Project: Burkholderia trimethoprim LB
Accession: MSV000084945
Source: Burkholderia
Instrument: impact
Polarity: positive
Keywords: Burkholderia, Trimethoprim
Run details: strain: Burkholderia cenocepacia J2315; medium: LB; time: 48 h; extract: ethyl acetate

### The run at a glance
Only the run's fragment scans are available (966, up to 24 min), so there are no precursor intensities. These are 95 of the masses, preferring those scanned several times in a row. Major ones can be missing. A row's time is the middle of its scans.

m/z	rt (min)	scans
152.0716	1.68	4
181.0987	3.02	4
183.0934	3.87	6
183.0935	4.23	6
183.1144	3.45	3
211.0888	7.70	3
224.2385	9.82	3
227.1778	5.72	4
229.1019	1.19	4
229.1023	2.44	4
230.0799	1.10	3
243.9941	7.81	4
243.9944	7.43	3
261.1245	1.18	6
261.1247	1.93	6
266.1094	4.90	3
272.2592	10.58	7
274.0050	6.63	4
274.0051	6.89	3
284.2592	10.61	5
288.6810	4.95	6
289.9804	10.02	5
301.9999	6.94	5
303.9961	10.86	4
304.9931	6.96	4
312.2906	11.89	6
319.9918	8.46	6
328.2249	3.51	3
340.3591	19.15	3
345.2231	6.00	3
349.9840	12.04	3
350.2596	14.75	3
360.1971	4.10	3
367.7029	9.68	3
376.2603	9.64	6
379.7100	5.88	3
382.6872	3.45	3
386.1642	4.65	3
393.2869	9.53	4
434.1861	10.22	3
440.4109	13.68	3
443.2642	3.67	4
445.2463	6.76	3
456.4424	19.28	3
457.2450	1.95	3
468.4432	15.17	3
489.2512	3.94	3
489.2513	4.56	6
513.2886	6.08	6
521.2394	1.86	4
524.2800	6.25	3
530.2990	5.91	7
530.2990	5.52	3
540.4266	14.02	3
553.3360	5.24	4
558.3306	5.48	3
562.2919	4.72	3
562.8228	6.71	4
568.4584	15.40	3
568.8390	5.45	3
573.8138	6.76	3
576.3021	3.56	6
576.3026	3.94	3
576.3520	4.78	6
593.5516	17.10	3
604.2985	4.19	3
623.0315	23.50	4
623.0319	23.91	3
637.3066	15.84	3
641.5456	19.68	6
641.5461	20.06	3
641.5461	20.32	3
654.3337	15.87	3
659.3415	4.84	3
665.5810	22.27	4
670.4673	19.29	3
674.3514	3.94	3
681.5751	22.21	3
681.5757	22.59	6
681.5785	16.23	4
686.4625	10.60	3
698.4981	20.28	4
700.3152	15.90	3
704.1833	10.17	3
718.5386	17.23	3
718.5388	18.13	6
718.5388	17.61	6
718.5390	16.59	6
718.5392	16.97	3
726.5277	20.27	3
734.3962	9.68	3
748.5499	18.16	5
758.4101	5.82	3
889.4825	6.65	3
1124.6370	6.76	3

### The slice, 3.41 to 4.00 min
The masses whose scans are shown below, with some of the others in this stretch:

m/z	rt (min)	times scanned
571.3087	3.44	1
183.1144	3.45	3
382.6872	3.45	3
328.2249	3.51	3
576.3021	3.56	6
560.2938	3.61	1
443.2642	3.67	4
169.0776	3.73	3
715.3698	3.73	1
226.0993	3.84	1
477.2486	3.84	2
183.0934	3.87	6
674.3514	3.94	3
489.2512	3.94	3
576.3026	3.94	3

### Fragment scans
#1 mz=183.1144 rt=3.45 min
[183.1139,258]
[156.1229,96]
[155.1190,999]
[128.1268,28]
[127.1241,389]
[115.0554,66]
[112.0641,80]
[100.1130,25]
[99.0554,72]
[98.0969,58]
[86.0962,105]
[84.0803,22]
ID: Ion C9H15N2O2+, likely [M+H]+ of C9H14N2O2; structure open. Estimated probability 0.79.
Candidates for C9H14N2O2 [M+H]+, with the chance of each:
  Cyclo(dehydroala-Leu), C=C1NC(=O)C(CC(C)C)NC1=O: 0.25
  Brevibactin B, CC=C1NC(=O)C(C(C)C)NC1=O: 0.04
  none of these: 0.71
Peak assignments:
  86.0962 C5H12N+ loss of C4H3NO2
  98.0969 C6H12N+ loss of C3H3NO2
  99.0554 C4H7N2O+ loss of C5H8O
  127.1241 C7H15N2+ loss of C2O2
  155.1190 C8H15N2O+ loss of CO
  183.1139 C9H15N2O2+ (precursor)

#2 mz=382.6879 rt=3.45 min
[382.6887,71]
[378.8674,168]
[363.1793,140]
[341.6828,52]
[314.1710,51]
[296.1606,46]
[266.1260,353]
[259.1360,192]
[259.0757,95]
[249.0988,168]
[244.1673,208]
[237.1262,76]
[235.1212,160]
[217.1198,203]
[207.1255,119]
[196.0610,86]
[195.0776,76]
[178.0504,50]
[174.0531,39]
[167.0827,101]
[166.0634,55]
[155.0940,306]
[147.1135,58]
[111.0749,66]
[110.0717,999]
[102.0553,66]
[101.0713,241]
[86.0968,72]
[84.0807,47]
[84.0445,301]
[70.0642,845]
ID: Small ions: 102.0553 C4H8NO2+, 101.0713 C4H9N2O+, 86.0968 C5H12N+, 70.0642 C4H8N+. Commonly read as 70.0642 (proline immonium), though other structures fit.

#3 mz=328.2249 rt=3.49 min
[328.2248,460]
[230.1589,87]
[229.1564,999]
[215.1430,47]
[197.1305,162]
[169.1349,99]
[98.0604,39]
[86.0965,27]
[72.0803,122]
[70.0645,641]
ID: Tentatively Diprotin B, CC(C)CC(NC(=O)C1CCCN1C(=O)C(N)C(C)C)C(=O)O or a related isomer (C16H29N3O4, [M+H]+). Estimated probability 0.52. Likely class: Carboxylic acids and derivatives.
Candidates for C16H29N3O4 [M+H]+, with the chance of each:
  Diprotin B, CC(C)CC(NC(=O)C1CCCN1C(=O)C(N)C(C)C)C(=O)O: 0.30
  CCC(C)C(NC(=O)C1CCCN1C(=O)C(N)C(C)C)C(=O)O: 0.11
  none of these: 0.59
Peak assignments:
  70.0645 C4H8N+
  72.0803 C4H10N+
  169.1349 C9H17N2O+
  197.1305 C10H17N2O2+
  229.1564 C11H21N2O3+ loss of C5H9NO
  328.2248 C16H30N3O4+ (precursor)

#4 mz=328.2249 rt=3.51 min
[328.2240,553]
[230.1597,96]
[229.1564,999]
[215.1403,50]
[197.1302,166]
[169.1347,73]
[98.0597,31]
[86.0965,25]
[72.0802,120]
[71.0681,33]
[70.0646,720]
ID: Tentatively Diprotin B, CC(C)CC(NC(=O)C1CCCN1C(=O)C(N)C(C)C)C(=O)O or a related isomer (C16H29N3O4, [M+H]+). Estimated probability 0.52. Likely class: Carboxylic acids and derivatives.
Candidates for C16H29N3O4 [M+H]+, with the chance of each:
  Diprotin B, CC(C)CC(NC(=O)C1CCCN1C(=O)C(N)C(C)C)C(=O)O: 0.30
  CCC(C)C(NC(=O)C1CCCN1C(=O)C(N)C(C)C)C(=O)O: 0.11
  none of these: 0.59
Peak assignments:
  70.0646 C4H8N+
  72.0802 C4H10N+
  169.1347 C9H17N2O+
  197.1302 C10H17N2O2+
  215.1403 C10H19N2O3+
  229.1564 C11H21N2O3+ loss of C5H9NO
  328.2240 C16H30N3O4+ (precursor)

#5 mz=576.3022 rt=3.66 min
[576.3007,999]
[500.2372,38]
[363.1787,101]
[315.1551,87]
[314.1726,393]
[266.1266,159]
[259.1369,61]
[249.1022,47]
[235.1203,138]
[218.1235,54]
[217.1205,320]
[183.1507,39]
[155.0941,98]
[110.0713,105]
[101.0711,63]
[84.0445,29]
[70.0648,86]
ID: Small ions: 101.0711 C4H9N2O+, 70.0648 C4H8N+. Commonly read as 70.0648 (proline immonium), though other structures fit.

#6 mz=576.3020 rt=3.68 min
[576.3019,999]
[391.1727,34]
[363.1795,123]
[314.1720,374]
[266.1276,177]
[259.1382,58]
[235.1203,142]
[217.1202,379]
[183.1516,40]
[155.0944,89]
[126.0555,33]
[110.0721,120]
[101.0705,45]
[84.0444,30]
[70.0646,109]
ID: Small ions: 101.0705 C4H9N2O+, 70.0646 C4H8N+. Commonly read as 70.0646 (proline immonium), though other structures fit.

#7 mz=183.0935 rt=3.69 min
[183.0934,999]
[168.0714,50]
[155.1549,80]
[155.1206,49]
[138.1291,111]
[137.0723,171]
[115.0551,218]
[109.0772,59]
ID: Tentatively Harman, Cc1nccc2c1[nH]c1ccccc12 or a related isomer (C12H10N2, [M+H]+).

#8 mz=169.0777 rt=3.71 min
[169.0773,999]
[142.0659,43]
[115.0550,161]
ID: [M+H]+ of C11H8N2; best candidate, uncertain: Norharman, c1ccc2c(c1)[nH]c1cnccc12. Estimated probability 0.54. Likely class: Indoles and derivatives.
Candidates for C11H8N2 [M+H]+, with the chance of each:
  Norharman, c1ccc2c(c1)[nH]c1cnccc12: 0.54
  5-Carboline, c1ccc2c(c1)[nH]c1ccncc12: 0.04
  none of these: 0.42
Peak assignments:
  115.0550 C9H7+ loss of C2H2N2
  142.0659 C10H8N+ loss of HCN
  169.0773 C11H9N2+ (precursor)

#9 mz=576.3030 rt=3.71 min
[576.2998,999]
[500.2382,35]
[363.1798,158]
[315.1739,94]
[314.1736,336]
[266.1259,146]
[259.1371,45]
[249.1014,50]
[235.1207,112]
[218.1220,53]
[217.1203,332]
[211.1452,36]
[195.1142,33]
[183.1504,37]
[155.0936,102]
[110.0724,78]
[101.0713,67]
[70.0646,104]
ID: Small ions: 101.0713 C4H9N2O+, 70.0646 C4H8N+. Commonly read as 70.0646 (proline immonium), though other structures fit.

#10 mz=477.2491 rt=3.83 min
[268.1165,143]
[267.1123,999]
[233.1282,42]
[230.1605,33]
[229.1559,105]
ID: Tentative composition C22H38KN4O5+. This ion alone may not settle the call. Estimated probability 0.67.
Peak assignments:
  229.1559 C11H21N2O3+

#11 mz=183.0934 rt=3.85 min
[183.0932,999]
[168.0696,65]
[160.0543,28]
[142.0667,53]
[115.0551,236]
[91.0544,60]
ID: [M+H]+ of C12H10N2; best candidate, uncertain: Harman, Cc1nccc2c1[nH]c1ccccc12. Estimated probability 0.61.
Candidates for C12H10N2 [M+H]+, with the chance of each:
  Harman, Cc1nccc2c1[nH]c1ccccc12: 0.61
  none of these: 0.39
Peak assignments:
  91.0544 C7H7+ loss of C5H4N2
  115.0551 C9H7+ loss of C3H4N2
  142.0667 C10H8N+ loss of C2H3N
  183.0932 C12H11N2+ (precursor)

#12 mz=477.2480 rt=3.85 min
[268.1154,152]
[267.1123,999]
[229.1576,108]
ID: Tentative composition C22H38KN4O5+. This ion alone may not settle the call. Estimated probability 0.69.
Peak assignments:
  229.1576 C11H21N2O3+

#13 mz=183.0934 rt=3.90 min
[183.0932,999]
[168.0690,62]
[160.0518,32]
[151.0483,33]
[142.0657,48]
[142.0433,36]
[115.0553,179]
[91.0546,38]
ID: [M+H]+ of C12H10N2, probably Harman, Cc1nccc2c1[nH]c1ccccc12. Estimated probability 0.87. Likely class: Harmala alkaloids.
Candidates for C12H10N2 [M+H]+, with the chance of each:
  Harman, Cc1nccc2c1[nH]c1ccccc12: 0.87
  none of these: 0.13
Peak assignments:
  91.0546 C7H7+ loss of C5H4N2
  115.0553 C9H7+ loss of C3H4N2
  142.0657 C10H8N+ loss of C2H3N
  183.0932 C12H11N2+ (precursor)

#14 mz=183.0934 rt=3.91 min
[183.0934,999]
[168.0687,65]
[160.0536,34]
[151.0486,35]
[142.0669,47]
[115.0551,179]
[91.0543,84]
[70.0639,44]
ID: [M+H]+ of C12H10N2, probably Harman, Cc1nccc2c1[nH]c1ccccc12. Estimated probability 0.90. Likely class: Harmala alkaloids.
Candidates for C12H10N2 [M+H]+, with the chance of each:
  Harman, Cc1nccc2c1[nH]c1ccccc12: 0.90
  none of these: 0.10
Peak assignments:
  91.0543 C7H7+ loss of C5H4N2
  115.0551 C9H7+ loss of C3H4N2
  142.0669 C10H8N+ loss of C2H3N
  183.0934 C12H11N2+ (precursor)

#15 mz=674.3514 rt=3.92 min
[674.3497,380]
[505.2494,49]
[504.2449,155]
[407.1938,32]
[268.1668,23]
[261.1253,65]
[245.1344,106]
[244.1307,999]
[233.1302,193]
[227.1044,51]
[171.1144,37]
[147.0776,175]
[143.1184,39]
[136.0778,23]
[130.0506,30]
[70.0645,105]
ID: Tentatively CC(N)C(=O)NC(C(=O)N1CCCC1C(=O)NC(Cc1ccc(O)cc1)C(=O)N1CCCC1C(=O)NC(CCC(N)=O)C(=O)O)C(C)C or a related isomer (C32H47N7O9, [M+H]+). Estimated probability 0.51.
Peak assignments:
  70.0645 C4H8N+
  147.0776 C5H11N2O3+
  233.1302 C13H17N2O2+
  261.1253 C14H17N2O3+
  674.3497 C32H48N7O9+ (precursor)

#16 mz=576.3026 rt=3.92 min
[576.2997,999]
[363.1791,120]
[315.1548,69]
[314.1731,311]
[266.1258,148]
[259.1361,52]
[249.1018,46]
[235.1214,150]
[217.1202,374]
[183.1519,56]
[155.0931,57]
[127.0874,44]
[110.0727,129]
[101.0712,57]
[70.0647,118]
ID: Small ions: 101.0712 C4H9N2O+, 70.0647 C4H8N+. Commonly read as 70.0647 (proline immonium), though other structures fit.

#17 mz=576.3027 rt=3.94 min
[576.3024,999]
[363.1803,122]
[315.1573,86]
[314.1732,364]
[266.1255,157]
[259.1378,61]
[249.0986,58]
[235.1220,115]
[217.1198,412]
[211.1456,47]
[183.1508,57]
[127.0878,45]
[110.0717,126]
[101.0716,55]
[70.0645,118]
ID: Small ions: 101.0716 C4H9N2O+, 70.0645 C4H8N+. Commonly read as 70.0645 (proline immonium), though other structures fit.

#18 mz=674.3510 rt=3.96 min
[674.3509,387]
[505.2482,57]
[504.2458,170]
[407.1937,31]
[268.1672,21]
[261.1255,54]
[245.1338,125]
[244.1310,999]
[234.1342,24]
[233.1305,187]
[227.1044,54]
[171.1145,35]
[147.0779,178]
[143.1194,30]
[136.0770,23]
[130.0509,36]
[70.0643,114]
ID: Tentatively CC(N)C(=O)NC(C(=O)N1CCCC1C(=O)NC(Cc1ccc(O)cc1)C(=O)N1CCCC1C(=O)NC(CCC(N)=O)C(=O)O)C(C)C or a related isomer (C32H47N7O9, [M+H]+). Estimated probability 0.51.
Peak assignments:
  70.0643 C4H8N+
  147.0779 C5H11N2O3+
  233.1305 C13H17N2O2+
  261.1255 C14H17N2O3+
  674.3509 C32H48N7O9+ (precursor)

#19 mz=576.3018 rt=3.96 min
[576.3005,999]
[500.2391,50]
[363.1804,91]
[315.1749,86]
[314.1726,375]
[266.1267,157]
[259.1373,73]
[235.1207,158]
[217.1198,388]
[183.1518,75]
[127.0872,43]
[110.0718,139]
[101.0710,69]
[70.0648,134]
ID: Small ions: 101.0710 C4H9N2O+, 70.0648 C4H8N+. Commonly read as 70.0648 (proline immonium), though other structures fit.

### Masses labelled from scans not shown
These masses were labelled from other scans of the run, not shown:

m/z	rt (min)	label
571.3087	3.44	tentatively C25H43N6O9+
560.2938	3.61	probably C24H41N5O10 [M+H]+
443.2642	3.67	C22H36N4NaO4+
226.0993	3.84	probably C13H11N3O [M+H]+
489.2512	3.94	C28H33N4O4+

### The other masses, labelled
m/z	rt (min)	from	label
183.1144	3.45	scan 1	probably C9H14N2O2 [M+H]+
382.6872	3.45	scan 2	unknown
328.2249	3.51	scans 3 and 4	tentatively Diprotin B or an isomer, C16H29N3O4 [M+H]+
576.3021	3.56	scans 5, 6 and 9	unknown
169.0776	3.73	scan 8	tentatively Norharman, C11H8N2 [M+H]+
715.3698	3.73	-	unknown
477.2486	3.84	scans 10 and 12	tentatively C22H38KN4O5+
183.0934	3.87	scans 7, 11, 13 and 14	likely Harman, C12H10N2 [M+H]+
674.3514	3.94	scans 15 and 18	tentatively CC(N)C(=O)NC(C(=O)N1CCCC1C(=O)NC(Cc1ccc(O)cc1)C(=O)N1CCCC1C(=O)NC(CCC(N)=O)C(=O)O)C(C)C or an isomer, C32H47N7O9 [M+H]+
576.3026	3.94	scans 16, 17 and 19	unknown